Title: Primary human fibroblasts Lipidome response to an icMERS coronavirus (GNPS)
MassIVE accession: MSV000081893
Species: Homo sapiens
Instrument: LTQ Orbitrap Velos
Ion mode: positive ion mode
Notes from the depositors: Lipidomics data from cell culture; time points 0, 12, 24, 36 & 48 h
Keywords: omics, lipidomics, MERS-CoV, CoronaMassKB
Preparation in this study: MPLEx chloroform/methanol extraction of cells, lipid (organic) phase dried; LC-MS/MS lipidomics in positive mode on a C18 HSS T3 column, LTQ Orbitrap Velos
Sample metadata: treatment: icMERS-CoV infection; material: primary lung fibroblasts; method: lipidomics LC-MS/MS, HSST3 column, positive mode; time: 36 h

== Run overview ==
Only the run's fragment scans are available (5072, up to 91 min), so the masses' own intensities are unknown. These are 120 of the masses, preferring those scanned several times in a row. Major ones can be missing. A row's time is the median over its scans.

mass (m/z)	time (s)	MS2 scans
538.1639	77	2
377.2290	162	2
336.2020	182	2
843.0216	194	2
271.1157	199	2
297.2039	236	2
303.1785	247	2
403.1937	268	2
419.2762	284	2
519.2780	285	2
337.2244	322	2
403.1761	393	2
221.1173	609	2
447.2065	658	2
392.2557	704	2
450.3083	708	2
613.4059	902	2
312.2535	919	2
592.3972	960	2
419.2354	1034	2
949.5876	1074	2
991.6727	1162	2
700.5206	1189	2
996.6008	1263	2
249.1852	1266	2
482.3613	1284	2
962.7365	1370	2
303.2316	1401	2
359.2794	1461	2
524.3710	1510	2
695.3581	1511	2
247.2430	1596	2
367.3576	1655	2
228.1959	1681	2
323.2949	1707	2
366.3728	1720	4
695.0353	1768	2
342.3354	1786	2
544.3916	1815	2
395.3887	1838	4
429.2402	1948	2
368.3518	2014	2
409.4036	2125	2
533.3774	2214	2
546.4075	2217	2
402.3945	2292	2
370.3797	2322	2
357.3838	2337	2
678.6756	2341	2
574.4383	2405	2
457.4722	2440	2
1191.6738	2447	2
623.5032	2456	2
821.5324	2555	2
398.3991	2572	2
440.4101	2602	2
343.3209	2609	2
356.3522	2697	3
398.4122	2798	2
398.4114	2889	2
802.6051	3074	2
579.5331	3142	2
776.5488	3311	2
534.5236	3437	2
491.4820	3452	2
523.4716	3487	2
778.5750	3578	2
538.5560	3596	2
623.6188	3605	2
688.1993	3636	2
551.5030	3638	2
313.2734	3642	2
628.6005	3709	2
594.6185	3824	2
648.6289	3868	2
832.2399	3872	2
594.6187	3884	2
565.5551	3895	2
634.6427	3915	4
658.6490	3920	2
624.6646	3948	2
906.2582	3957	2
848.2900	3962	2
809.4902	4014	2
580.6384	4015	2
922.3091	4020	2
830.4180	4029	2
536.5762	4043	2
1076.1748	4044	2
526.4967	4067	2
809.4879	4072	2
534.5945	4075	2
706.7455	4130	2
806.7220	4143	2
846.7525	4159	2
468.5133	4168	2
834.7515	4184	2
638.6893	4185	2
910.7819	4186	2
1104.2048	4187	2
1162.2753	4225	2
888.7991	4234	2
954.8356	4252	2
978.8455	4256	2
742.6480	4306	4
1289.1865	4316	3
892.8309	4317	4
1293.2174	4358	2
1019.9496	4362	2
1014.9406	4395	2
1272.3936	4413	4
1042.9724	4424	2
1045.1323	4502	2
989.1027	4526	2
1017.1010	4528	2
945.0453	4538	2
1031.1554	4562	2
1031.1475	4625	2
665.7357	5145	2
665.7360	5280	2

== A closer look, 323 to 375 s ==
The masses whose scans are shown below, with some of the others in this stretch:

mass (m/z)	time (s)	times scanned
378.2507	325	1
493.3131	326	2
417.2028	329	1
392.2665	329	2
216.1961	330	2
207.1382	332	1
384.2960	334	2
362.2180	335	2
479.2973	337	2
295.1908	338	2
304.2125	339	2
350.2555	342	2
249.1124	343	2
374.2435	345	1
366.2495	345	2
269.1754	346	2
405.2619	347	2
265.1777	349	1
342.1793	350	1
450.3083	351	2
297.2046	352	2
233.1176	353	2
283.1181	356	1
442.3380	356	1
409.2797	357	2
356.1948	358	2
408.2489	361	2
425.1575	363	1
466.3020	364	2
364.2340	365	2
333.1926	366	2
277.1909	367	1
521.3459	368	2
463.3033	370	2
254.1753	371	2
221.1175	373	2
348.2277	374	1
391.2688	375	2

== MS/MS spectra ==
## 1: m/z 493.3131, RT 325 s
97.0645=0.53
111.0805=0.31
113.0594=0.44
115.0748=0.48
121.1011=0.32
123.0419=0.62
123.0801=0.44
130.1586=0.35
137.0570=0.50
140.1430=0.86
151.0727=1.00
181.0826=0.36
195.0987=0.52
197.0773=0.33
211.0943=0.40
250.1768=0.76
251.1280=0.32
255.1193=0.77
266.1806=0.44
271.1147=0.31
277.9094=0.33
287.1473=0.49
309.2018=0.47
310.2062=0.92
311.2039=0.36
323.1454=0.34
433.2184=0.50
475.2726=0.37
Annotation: Small ions: 140.1430 C9H18N+, 130.1586 C8H20N+, 121.1011 C9H13+. Formula: undetermined. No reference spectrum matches.

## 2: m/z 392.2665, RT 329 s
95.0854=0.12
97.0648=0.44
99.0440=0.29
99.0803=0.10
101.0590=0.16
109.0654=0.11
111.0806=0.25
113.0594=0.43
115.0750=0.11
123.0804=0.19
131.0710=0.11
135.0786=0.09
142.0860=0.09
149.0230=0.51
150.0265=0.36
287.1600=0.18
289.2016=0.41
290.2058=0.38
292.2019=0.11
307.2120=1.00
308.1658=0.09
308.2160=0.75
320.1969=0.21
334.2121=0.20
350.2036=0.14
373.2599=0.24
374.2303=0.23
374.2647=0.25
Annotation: Small ions: 131.0710 C6H11O3+, 109.0654 C7H9O+, 95.0854 C7H11+. Formula: undetermined. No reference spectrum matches.

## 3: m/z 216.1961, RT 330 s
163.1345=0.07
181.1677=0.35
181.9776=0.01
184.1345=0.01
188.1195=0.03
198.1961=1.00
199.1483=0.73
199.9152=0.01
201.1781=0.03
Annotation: Ion formula probably C12H26NO2+. Some main peaks are unassigned, so the spectrum may be mixed.

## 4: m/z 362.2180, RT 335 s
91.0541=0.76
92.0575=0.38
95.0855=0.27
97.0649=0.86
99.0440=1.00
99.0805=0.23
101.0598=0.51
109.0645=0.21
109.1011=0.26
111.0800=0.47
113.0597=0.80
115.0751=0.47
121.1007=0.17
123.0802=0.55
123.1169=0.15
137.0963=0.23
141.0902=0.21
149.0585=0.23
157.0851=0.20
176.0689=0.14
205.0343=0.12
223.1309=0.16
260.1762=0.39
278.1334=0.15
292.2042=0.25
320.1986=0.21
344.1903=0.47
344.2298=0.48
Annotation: Ion C17H32NO7+, likely [M+NH4]+ of C17H28O7; structure open. A better scan would help confirm this. Confidence 0.75.
Annotated peaks:
205.0343 C7H9O7+
157.0851 C8H13O3+
141.0902 C8H13O2+
137.0963 C9H13O+
123.1169 C9H15+
123.0802 C8H11O+
121.1007 C9H13+
115.0751 C6H11O2+
113.0597 C6H9O2+
111.0800 C7H11O+
109.1011 C8H13+
109.0645 C7H9O+
101.0598 C5H9O2+
99.0805 C6H11O+
99.0440 C5H7O2+
97.0649 C6H9O+
95.0855 C7H11+
91.0541 C7H7+

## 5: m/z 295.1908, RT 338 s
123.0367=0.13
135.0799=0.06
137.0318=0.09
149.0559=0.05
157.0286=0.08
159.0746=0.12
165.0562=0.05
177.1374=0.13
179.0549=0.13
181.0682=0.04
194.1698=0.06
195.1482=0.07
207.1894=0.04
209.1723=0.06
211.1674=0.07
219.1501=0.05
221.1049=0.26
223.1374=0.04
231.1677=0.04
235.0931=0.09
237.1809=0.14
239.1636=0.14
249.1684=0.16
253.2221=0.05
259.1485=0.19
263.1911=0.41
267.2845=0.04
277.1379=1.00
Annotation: Ion formula C17H27O4+; adduct and structure open. A better scan would help confirm this. Some main peaks are unassigned, so the spectrum may be mixed.

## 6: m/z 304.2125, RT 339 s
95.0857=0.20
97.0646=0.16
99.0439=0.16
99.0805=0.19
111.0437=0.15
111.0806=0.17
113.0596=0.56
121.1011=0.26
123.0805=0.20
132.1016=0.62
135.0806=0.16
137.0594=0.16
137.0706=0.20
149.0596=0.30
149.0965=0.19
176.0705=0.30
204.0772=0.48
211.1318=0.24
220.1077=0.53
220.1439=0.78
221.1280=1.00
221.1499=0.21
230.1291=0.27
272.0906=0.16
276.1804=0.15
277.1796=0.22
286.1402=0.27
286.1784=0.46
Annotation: Losses from the precursor: C2H4 to 276.1804. Small ions: 95.0857 C7H11+. Formula: undetermined. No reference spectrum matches.

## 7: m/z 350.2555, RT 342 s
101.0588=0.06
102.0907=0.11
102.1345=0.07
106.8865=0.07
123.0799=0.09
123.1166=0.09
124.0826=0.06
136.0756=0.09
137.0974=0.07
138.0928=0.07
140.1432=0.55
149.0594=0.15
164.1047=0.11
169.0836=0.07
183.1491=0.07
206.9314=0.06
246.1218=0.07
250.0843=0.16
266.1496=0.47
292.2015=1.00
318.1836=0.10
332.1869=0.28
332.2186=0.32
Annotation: Small ions: 140.1432 C9H18N+, 123.1166 C9H15+. Formula: undetermined. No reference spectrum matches.

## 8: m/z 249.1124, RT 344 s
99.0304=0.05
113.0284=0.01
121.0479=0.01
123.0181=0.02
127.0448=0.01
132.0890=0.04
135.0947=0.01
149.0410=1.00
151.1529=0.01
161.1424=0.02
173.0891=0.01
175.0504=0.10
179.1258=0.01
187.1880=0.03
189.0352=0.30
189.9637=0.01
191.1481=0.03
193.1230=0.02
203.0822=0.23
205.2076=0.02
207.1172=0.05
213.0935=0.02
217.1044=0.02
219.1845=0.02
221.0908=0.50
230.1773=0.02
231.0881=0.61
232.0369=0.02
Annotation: Ion formula C14H17O4+; adduct and structure open. A better scan would help confirm this. Some main peaks are unassigned, so the spectrum may be mixed.

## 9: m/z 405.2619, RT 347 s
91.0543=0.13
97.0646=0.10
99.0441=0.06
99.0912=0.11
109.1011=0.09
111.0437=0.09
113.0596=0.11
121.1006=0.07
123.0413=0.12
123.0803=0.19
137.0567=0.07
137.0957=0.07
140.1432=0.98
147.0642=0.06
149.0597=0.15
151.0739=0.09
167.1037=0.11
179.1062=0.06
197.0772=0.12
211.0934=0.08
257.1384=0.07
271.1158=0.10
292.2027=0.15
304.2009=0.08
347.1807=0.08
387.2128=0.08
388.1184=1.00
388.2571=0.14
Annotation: Small ions: 140.1432 C9H18N+, 121.1006 C9H13+, 109.1011 C8H13+, 99.0912 C5H11N2+, 91.0543 C7H7+. Formula: undetermined. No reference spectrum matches.

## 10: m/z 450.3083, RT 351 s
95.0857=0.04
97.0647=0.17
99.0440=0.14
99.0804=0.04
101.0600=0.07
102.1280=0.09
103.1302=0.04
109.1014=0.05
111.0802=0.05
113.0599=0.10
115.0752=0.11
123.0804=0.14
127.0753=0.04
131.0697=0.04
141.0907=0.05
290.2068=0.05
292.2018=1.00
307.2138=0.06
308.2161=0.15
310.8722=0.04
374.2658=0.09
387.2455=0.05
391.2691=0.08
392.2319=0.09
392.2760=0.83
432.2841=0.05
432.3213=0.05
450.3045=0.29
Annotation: Small ions: 102.1280 C6H16N+, 101.0600 C5H9O2+. Formula: undetermined. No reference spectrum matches.

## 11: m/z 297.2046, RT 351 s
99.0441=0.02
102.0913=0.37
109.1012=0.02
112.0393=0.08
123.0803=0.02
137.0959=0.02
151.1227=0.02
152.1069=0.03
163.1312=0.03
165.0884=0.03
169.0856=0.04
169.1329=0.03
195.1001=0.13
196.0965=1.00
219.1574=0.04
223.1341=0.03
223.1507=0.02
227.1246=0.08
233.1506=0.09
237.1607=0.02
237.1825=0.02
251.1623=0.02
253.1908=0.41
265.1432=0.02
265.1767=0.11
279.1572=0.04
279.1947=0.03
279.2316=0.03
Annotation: Formula: undetermined. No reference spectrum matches.

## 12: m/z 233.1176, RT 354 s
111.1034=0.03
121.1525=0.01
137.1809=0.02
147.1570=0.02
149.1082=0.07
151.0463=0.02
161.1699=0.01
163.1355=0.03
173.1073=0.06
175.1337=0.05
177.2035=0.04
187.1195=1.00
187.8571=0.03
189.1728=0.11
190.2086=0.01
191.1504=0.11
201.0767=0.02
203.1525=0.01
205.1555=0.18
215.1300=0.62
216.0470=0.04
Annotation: Ion formula C14H17O3+; adduct and structure open. A better scan would help confirm this. Some main peaks are unassigned, so the spectrum may be mixed.

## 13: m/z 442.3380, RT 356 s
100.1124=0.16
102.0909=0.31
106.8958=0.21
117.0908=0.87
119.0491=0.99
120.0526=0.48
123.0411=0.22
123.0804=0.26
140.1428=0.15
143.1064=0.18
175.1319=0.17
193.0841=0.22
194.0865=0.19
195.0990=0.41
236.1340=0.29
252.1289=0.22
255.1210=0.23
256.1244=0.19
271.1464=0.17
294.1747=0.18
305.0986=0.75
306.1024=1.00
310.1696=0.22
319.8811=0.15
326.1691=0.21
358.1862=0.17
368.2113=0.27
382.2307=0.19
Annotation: Small ions: 140.1428 C9H18N+, 100.1124 C6H14N+. Formula: undetermined. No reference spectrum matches.

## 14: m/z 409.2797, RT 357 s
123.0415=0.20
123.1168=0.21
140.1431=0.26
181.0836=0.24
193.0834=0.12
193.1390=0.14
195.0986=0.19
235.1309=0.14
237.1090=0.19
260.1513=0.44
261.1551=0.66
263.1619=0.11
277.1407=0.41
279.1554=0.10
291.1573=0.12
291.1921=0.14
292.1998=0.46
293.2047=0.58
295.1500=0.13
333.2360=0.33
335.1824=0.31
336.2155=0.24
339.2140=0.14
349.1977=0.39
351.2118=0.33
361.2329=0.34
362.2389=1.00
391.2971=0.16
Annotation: Small ions: 140.1431 C9H18N+, 123.1168 C9H15+. Formula: undetermined. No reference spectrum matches.

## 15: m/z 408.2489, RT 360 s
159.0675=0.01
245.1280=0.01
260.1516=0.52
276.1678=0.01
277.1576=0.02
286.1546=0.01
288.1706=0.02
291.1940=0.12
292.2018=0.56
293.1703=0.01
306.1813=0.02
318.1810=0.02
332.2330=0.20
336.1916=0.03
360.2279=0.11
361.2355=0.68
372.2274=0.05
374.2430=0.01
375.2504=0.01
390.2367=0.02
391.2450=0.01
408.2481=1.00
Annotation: Tentative formulas, best first: C21H34N3O5+ 0.47. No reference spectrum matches.

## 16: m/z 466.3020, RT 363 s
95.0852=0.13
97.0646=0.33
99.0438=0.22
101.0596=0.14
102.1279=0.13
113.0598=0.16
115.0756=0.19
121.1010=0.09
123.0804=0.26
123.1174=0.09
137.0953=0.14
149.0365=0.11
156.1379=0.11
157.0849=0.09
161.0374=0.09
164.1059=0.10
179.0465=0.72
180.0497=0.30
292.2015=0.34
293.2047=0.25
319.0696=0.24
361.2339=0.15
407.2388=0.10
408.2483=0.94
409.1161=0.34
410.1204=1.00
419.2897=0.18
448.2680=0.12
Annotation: Small ions: 123.1174 C9H15+, 121.1010 C9H13+, 115.0756 C6H11O2+, 102.1279 C6H16N+, 95.0852 C7H11+. Formula: undetermined. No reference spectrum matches.

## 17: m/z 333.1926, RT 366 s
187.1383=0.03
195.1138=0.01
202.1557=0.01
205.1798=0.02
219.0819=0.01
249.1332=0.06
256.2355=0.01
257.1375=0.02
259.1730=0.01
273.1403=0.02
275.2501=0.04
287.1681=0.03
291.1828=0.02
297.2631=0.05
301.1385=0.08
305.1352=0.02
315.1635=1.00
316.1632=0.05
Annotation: Ion formula C17H25N4O3+; adduct and structure open. A better scan would help confirm this. Some main peaks are unassigned, so the spectrum may be mixed.

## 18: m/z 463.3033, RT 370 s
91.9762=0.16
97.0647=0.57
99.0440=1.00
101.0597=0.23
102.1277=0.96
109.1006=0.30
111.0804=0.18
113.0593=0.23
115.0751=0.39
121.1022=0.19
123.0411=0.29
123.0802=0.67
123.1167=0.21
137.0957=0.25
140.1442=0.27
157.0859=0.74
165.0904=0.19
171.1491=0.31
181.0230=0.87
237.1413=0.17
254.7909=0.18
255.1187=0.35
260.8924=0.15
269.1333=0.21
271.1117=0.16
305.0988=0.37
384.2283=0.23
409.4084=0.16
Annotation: Small ions: 140.1442 C9H18N+, 123.1167 C9H15+, 109.1006 C8H13+, 102.1277 C6H16N+. Formula: undetermined. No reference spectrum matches.

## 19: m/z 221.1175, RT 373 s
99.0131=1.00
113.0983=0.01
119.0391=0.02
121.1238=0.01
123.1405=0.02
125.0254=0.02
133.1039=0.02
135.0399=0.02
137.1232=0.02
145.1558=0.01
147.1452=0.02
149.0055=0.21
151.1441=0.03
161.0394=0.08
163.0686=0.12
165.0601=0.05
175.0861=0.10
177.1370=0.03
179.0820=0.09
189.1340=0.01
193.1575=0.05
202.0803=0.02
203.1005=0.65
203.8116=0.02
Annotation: Ion formula C13H17O3+; adduct and structure open. A better scan would help confirm this. Some main peaks are unassigned, so the spectrum may be mixed.

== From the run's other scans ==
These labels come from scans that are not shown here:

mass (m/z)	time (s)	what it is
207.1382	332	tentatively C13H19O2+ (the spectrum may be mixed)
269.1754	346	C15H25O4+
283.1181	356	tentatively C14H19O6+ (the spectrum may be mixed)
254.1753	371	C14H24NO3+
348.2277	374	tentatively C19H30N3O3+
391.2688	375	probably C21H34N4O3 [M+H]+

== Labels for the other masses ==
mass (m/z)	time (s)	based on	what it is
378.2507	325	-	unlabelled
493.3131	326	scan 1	unlabelled
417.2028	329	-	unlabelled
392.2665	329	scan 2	unlabelled
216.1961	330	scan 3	tentatively C12H26NO2+ (the spectrum may be mixed)
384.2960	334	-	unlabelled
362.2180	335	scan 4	probably C17H28O7 [M+NH4]+
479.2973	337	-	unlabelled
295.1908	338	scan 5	probably C17H27O4+ (the spectrum may be mixed)
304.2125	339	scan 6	unlabelled
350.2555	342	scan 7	unlabelled
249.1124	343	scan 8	probably C14H17O4+ (the spectrum may be mixed)
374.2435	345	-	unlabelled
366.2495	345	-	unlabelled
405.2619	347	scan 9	unlabelled
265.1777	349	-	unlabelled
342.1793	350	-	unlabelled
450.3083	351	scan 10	unlabelled
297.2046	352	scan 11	unlabelled
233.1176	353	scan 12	probably C14H17O3+ (the spectrum may be mixed)
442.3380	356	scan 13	unlabelled
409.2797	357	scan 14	unlabelled
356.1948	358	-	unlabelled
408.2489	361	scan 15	unlabelled
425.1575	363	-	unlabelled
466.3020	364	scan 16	unlabelled
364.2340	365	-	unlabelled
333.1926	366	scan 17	probably C17H25N4O3+ (the spectrum may be mixed)
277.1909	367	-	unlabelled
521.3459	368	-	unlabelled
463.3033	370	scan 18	unlabelled
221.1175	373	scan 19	probably C13H17O3+ (the spectrum may be mixed)